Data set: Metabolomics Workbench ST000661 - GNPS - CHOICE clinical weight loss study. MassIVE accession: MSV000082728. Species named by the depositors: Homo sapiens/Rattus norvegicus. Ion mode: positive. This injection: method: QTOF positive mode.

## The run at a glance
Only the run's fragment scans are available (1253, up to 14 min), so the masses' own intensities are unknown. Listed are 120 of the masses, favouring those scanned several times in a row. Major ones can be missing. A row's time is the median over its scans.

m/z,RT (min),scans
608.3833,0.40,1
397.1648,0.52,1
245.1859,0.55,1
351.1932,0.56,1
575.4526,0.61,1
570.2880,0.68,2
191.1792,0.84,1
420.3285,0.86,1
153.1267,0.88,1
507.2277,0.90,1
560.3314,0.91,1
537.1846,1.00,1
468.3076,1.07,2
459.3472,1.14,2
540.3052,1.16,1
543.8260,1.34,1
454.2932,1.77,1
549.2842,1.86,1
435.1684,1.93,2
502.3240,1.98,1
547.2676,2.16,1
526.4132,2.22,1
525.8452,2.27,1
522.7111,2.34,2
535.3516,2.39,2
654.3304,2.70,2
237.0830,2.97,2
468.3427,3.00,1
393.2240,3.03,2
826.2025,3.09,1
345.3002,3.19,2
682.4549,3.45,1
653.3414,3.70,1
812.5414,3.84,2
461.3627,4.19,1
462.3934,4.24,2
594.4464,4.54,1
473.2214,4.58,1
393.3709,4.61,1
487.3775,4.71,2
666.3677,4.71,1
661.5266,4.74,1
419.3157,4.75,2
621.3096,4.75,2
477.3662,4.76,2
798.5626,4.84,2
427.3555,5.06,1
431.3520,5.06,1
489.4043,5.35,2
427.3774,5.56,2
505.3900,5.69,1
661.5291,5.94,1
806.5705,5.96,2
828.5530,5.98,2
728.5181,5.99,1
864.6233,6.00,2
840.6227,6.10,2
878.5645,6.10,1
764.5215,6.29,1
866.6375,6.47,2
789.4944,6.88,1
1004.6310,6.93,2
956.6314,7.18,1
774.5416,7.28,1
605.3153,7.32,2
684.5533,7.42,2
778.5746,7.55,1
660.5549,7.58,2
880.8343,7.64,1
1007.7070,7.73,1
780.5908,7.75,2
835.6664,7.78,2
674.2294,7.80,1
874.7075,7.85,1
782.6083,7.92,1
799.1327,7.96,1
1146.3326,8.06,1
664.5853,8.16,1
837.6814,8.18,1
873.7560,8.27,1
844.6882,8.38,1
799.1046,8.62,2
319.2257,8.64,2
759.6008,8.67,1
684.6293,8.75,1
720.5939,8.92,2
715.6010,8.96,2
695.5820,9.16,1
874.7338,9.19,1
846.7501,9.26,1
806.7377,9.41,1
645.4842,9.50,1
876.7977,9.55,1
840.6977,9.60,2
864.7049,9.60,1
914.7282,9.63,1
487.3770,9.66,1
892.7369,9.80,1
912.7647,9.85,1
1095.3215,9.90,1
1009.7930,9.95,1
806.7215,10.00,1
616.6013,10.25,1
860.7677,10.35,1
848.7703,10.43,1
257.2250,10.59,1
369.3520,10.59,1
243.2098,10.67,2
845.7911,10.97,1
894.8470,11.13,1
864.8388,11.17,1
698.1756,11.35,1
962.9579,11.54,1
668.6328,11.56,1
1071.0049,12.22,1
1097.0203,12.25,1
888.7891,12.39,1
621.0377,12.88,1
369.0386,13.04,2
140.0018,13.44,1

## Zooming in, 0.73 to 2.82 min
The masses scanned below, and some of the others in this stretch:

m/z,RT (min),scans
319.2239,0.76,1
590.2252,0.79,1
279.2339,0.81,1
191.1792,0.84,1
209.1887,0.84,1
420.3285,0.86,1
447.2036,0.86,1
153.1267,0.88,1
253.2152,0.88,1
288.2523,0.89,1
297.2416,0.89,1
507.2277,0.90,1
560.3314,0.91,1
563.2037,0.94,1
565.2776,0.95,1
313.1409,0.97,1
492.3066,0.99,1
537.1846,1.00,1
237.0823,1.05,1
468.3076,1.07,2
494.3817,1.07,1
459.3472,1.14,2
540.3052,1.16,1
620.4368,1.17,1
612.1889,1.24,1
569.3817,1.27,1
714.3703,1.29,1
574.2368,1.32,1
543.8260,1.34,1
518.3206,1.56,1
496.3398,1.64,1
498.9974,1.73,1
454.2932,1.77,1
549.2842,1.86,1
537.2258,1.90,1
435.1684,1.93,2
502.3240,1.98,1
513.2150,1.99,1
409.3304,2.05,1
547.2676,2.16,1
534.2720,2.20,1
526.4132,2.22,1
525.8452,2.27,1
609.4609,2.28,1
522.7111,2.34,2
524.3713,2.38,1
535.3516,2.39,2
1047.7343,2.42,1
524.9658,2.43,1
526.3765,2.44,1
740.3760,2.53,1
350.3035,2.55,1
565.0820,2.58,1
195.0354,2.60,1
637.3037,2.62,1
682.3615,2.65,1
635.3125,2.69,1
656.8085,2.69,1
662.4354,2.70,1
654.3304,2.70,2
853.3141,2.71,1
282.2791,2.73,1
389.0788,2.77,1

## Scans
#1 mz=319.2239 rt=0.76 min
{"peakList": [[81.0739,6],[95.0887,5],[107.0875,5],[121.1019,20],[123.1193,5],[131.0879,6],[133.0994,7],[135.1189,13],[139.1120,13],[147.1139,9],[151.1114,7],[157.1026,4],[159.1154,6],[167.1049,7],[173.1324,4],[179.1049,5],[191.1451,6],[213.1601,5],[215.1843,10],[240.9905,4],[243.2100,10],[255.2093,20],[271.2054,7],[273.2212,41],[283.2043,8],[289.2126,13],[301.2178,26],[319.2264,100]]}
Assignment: Ion formula probably C18H32NaO3+.

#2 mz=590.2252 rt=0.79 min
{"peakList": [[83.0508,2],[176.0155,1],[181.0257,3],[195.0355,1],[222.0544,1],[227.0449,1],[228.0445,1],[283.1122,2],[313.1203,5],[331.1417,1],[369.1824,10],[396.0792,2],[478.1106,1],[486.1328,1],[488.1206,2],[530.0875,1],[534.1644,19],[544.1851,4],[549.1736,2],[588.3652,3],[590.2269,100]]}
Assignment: Losses from the precursor: C2H6O to 544.1851, C4H8 to 534.1644.

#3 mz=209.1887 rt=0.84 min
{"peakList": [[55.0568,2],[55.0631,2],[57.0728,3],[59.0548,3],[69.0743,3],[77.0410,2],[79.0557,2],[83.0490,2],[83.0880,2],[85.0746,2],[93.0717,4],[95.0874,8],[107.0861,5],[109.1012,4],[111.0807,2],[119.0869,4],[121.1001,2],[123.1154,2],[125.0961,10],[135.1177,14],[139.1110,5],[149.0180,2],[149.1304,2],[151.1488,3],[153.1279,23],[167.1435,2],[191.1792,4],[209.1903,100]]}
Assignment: Ion formula C14H25O+; adduct and structure open. (p = 1.00).
Peak assignments:
- 209.1903 precursor
- 191.1792 C14H23+ (loss of H2O)
- 167.1435 C11H19O+ (loss of C3H6)
- 153.1279 C10H17O+ (loss of C4H8)
- 151.1488 C11H19+ (loss of C3H6O)
- 139.1110 C9H15O+ (loss of C5H10)
- 135.1177 C10H15+ (loss of C4H10O)
- 125.0961 C8H13O+ (loss of C6H12)
- 111.0807 C7H11O+ (loss of C7H14)
- 109.1012 C8H13+ (loss of C6H12O)
- 107.0861 C8H11+ (loss of C6H14O)
- 83.0490 C5H7O+ (loss of C9H18)

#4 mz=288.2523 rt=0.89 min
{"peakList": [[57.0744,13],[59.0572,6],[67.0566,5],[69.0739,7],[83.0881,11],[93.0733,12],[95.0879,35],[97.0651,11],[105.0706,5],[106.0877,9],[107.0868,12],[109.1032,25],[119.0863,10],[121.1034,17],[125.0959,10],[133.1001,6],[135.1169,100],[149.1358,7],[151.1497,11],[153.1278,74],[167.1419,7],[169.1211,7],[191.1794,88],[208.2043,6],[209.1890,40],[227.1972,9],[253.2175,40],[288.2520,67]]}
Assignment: Ion formula C16H34NO3+; adduct and structure open. (p = 0.95).
Peak assignments:
- 288.2520 precursor
- 253.2175 C16H29O2+ (loss of H2O + NH3)
- 209.1890 C14H25O+
- 191.1794 C14H23+
- 153.1278 C10H17O+
- 135.1169 C10H15+
- 125.0959 C8H13O+
- 119.0863 C9H11+
- 105.0706 C8H9+
- 97.0651 C6H9O+

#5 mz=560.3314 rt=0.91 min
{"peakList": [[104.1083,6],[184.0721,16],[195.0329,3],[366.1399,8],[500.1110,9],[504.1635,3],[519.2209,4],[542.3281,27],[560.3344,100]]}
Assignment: Ion formula C28H51NO8P+; adduct and structure open. This scan alone may not settle the call.

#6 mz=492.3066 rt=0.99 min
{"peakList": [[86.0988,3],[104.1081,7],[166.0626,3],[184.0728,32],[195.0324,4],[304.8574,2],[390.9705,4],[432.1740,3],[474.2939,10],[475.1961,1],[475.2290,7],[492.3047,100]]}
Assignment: lysophosphatidylcholine; LPC 16:2; C24H46NO7P; [M+H]+.
Peak assignments:
- 492.3047 precursor
- 184.0728 C5H15NO4P+
- 166.0626 C5H13NO3P+

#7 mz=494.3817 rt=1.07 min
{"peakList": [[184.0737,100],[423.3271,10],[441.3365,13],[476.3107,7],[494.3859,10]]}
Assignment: Tentative formulas, best first: C29H52NO5+ 0.55. If C29H52NO5+: peaks explained: 441.3365 C29H45O3+, 423.3271 C29H43O2+.

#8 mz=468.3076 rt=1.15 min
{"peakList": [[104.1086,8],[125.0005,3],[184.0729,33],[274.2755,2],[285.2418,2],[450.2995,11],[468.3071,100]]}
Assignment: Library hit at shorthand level: LPC 14:0 | C22H46NO7P | [M+H]+. Branching and the place of the chain on the backbone are not determined.
Peak assignments:
- 468.3071 precursor
- 450.2995 C22H45NO6P+ (loss of H2O)
- 285.2418 C17H33O3+ (loss of C5H14NO4P)
- 184.0729 C5H15NO4P+
- 125.0005 C2H6O4P+

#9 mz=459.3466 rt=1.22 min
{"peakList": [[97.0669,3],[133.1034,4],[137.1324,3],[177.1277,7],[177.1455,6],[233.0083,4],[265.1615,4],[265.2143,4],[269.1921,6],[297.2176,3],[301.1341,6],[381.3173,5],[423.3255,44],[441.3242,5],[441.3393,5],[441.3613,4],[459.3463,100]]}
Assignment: Ion formula C29H47O4+; adduct and structure open. (p = 0.94).
Peak assignments:
- 459.3463 precursor
- 441.3393 C29H45O3+ (loss of H2O)
- 423.3255 C29H43O2+ (loss of 2 H2O)
- 381.3173 C27H41O+ (loss of C2H6O3)
- 177.1277 C12H17O+
- 137.1324 C10H17+

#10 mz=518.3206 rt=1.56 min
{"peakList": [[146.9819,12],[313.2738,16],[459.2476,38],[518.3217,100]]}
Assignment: Ion formula C24H50NNaO7P+; adduct and structure open. (p = 1.00). Class: Glycerophospholipids.
Peak assignments:
- 518.3217 precursor
- 459.2476 C21H41NaO7P+ (loss of C3H9N)
- 313.2738 C19H37O3+
- 146.9819 C2H5NaO4P+

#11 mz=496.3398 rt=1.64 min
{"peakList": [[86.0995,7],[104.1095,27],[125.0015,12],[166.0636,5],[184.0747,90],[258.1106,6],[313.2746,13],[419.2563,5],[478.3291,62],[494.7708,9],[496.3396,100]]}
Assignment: [M+H]+ of LPC 16:0, C24H50NO7P; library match, given at the level the spectrum supports.
Peak assignments:
- 496.3396 precursor
- 478.3291 C24H49NO6P+ (loss of H2O)
- 419.2563 C21H40O6P+
- 313.2746 C19H37O3+ (loss of C5H14NO4P)
- 258.1106 C8H21NO6P+
- 184.0747 C12H10NO+
- 166.0636 C5H13NO3P+

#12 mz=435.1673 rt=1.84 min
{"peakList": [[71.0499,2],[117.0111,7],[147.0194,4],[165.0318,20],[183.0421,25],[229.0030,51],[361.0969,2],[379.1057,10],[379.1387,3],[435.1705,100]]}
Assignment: Likely formula C19H32O7P2 ([M+H]+, ion C19H33O7P2+). (p = 0.94).
Peak assignments:
- 435.1705 precursor
- 379.1057 C15H25O7P2+ (loss of C4H8)
- 361.0969 C15H23O6P2+ (loss of C4H10O)
- 229.0030 C5H11O6P2+
- 165.0318 C5H10O4P+
- 71.0499 C4H7O+
Possible structures for C19H32O7P2 [M+H]+ (probability):
- CC(C)(C)c1ccc(OP2OCC(CO)(COP(O)O)CO2)c(C(C)(C)C)c1 (in silico): 0.20
- not listed: 0.80

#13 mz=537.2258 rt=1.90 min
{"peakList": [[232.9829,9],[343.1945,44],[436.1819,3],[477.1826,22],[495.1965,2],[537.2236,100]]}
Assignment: Tentative formulas, best first: C27H38KN4O3S+ 0.48.

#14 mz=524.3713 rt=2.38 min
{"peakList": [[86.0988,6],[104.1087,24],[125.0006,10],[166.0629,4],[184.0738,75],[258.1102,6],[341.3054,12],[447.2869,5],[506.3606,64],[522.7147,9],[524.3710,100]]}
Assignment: Lipid LPC 18:0 (C26H54NO7P, [M+H]+), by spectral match.
Peak assignments:
- 524.3710 precursor
- 506.3606 C26H53NO6P+ (loss of H2O)
- 447.2869 C23H44O6P+
- 341.3054 C21H41O3+ (loss of C5H14NO4P)
- 258.1102 C8H21NO6P+
- 184.0738 C5H15NO4P+
- 166.0629 C5H13NO3P+
- 125.0006 C2H6O4P+

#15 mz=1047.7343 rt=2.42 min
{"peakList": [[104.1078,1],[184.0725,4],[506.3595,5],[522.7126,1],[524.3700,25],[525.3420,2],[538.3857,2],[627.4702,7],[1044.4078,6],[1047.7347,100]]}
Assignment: Elutes with scan 14, and the two masses fit one molecule, C26H54NO7P, as [M+H]+ there and [2M+H]+ here. So this ion is probably C52H109N2O14P2+.

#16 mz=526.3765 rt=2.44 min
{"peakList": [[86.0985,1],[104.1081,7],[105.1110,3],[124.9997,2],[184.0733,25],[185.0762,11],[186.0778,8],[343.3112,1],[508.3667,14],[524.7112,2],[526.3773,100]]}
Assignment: Ion formula probably C26H55NO7P+. What was isolated is the M+2 isotope of that ion.

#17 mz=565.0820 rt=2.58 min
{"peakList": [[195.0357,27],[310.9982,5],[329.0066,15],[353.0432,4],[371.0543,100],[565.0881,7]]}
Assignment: Tentative formulas, best first: C16H27N2O16P2+ 0.09.

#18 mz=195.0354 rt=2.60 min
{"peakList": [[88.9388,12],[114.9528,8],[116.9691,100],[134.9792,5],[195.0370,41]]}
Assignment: Likely inorganic or metal-containing ion. (p = 0.80)

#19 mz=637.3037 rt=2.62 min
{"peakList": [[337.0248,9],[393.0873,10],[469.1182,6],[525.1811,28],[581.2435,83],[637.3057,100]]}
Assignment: Ion formula probably C33H51O8P2+. Another ion of the same compound would help confirm this. (p = 0.76).
Peak assignments:
- 637.3057 precursor
- 581.2435 C29H43O8P2+ (loss of C4H8)
- 525.1811 C25H35O8P2+ (loss of C8H16)
- 469.1182 C21H27O8P2+ (loss of C12H24)
- 393.0873 C15H23O8P2+

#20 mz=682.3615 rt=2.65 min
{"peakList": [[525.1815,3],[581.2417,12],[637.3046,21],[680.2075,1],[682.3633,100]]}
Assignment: Losses from the precursor: C2H7N to 637.3046. Tentative formulas, best first: C31H56NO15+ 0.19.

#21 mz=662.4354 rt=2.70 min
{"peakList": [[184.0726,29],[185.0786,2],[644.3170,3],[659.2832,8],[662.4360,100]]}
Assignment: Ion formula probably C34H65NO9P+. (p = 0.68).
Peak assignments:
- 662.4360 precursor
- 184.0726 C5H15NO4P+

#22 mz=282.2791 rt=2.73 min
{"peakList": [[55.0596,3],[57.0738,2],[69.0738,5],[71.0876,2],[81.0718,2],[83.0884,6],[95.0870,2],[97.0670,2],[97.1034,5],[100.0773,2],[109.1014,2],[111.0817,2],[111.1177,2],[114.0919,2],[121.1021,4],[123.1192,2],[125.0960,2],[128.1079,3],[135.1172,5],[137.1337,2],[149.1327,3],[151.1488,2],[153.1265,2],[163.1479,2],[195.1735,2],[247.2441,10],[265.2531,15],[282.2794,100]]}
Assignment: Likely formula C18H35NO ([M+H]+, ion C18H36NO+).

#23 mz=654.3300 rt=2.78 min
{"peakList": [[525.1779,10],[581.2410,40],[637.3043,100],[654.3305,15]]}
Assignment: Tentatively CC(C)(C)c1ccc(OP2(=O)OCC3(CO2)COP(=O)(Oc2ccc(C(C)(C)C)cc2C(C)(C)C)OC3)c(C(C)(C)C)c1 (C33H50O8P2, [M+NH4]+). (p = 0.63).
Peak assignments:
- 654.3305 precursor
- 637.3043 C33H51O8P2+ (loss of NH3)
- 581.2410 C29H43O8P2+ (loss of C4H11N)
- 525.1779 C25H35O8P2+ (loss of C8H19N)
Possible structures for C33H50O8P2 [M+NH4]+ (probability):
- CC(C)(C)c1ccc(OP2(=O)OCC3(CO2)COP(=O)(Oc2ccc(C(C)(C)C)cc2C(C)(C)C)OC3)c(C(C)(C)C)c1: 0.63
- not listed: 0.37

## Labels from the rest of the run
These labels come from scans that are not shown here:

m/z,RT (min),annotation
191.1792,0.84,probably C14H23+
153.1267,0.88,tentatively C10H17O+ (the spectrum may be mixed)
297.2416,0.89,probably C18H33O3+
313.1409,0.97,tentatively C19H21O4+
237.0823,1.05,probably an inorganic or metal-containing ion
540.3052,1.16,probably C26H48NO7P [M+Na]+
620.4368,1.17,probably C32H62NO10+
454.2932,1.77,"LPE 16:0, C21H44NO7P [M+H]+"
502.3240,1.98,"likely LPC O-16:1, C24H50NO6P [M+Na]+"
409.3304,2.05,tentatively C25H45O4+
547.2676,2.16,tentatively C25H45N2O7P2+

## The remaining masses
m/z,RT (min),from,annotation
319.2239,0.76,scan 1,tentatively C18H32NaO3+
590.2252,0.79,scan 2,no label
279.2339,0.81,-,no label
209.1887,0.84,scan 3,C14H25O+
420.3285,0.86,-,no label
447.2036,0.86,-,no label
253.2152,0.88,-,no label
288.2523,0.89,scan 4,C16H34NO3+
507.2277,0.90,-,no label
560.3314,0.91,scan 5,probably C28H51NO8P+
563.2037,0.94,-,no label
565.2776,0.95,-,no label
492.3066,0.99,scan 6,"LPC 16:2, C24H46NO7P [M+H]+"
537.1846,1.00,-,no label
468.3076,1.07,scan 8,"putatively LPC 14:0, C22H46NO7P [M+H]+"
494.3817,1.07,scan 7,no label
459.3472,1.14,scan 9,C29H47O4+
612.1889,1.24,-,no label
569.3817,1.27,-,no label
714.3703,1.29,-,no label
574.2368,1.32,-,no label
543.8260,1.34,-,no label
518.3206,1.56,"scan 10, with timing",probably [M+Na]+ of the molecule that gives 496.3398 (putatively LPC 16:0)
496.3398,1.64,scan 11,"putatively LPC 16:0, C24H50NO7P [M+H]+"
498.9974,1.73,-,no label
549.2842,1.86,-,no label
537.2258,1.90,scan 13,no label
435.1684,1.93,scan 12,probably C19H32O7P2 [M+H]+
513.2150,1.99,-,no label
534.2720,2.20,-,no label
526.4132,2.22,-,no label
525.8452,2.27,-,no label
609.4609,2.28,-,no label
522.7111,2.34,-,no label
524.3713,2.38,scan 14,"putatively LPC 18:0, C26H54NO7P [M+H]+"
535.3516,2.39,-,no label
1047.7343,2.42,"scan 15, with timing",probably [2M+H]+ of the molecule that gives 524.3713 (putatively LPC 18:0)
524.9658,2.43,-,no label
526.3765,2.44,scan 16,perhaps an isotope peak of C26H55NO7P+
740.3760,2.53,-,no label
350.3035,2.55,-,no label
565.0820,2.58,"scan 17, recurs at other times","no label (perhaps background, or a peak's tail)"
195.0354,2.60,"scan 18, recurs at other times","probably an inorganic or metal-containing ion (perhaps background, or a peak's tail)"
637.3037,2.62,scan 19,tentatively C33H51O8P2+
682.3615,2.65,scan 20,no label
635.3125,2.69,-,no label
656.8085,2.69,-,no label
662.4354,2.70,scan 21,tentatively C34H65NO9P+
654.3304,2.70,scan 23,"tentatively CC(C)(C)c1ccc(OP2(=O)OCC3(CO2)COP(=O)(Oc2ccc(C(C)(C)C)cc2C(C)(C)C)OC3)c(C(C)(C)C)c1, C33H50O8P2 [M+NH4]+, usually a lab contaminant"
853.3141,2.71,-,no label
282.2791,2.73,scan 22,probably C18H35NO [M+H]+
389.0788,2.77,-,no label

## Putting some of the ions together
- At 1.64 min, 2 masses probably come from one molecule, putatively LPC 16:0 (C24H50NO7P): 496.3398 [M+H]+ and 518.3206 [M+Na]+.
- At 2.38 min, 2 masses probably come from one molecule, putatively LPC 18:0 (C26H54NO7P): 524.3713 [M+H]+ and 1047.7343 [2M+H]+.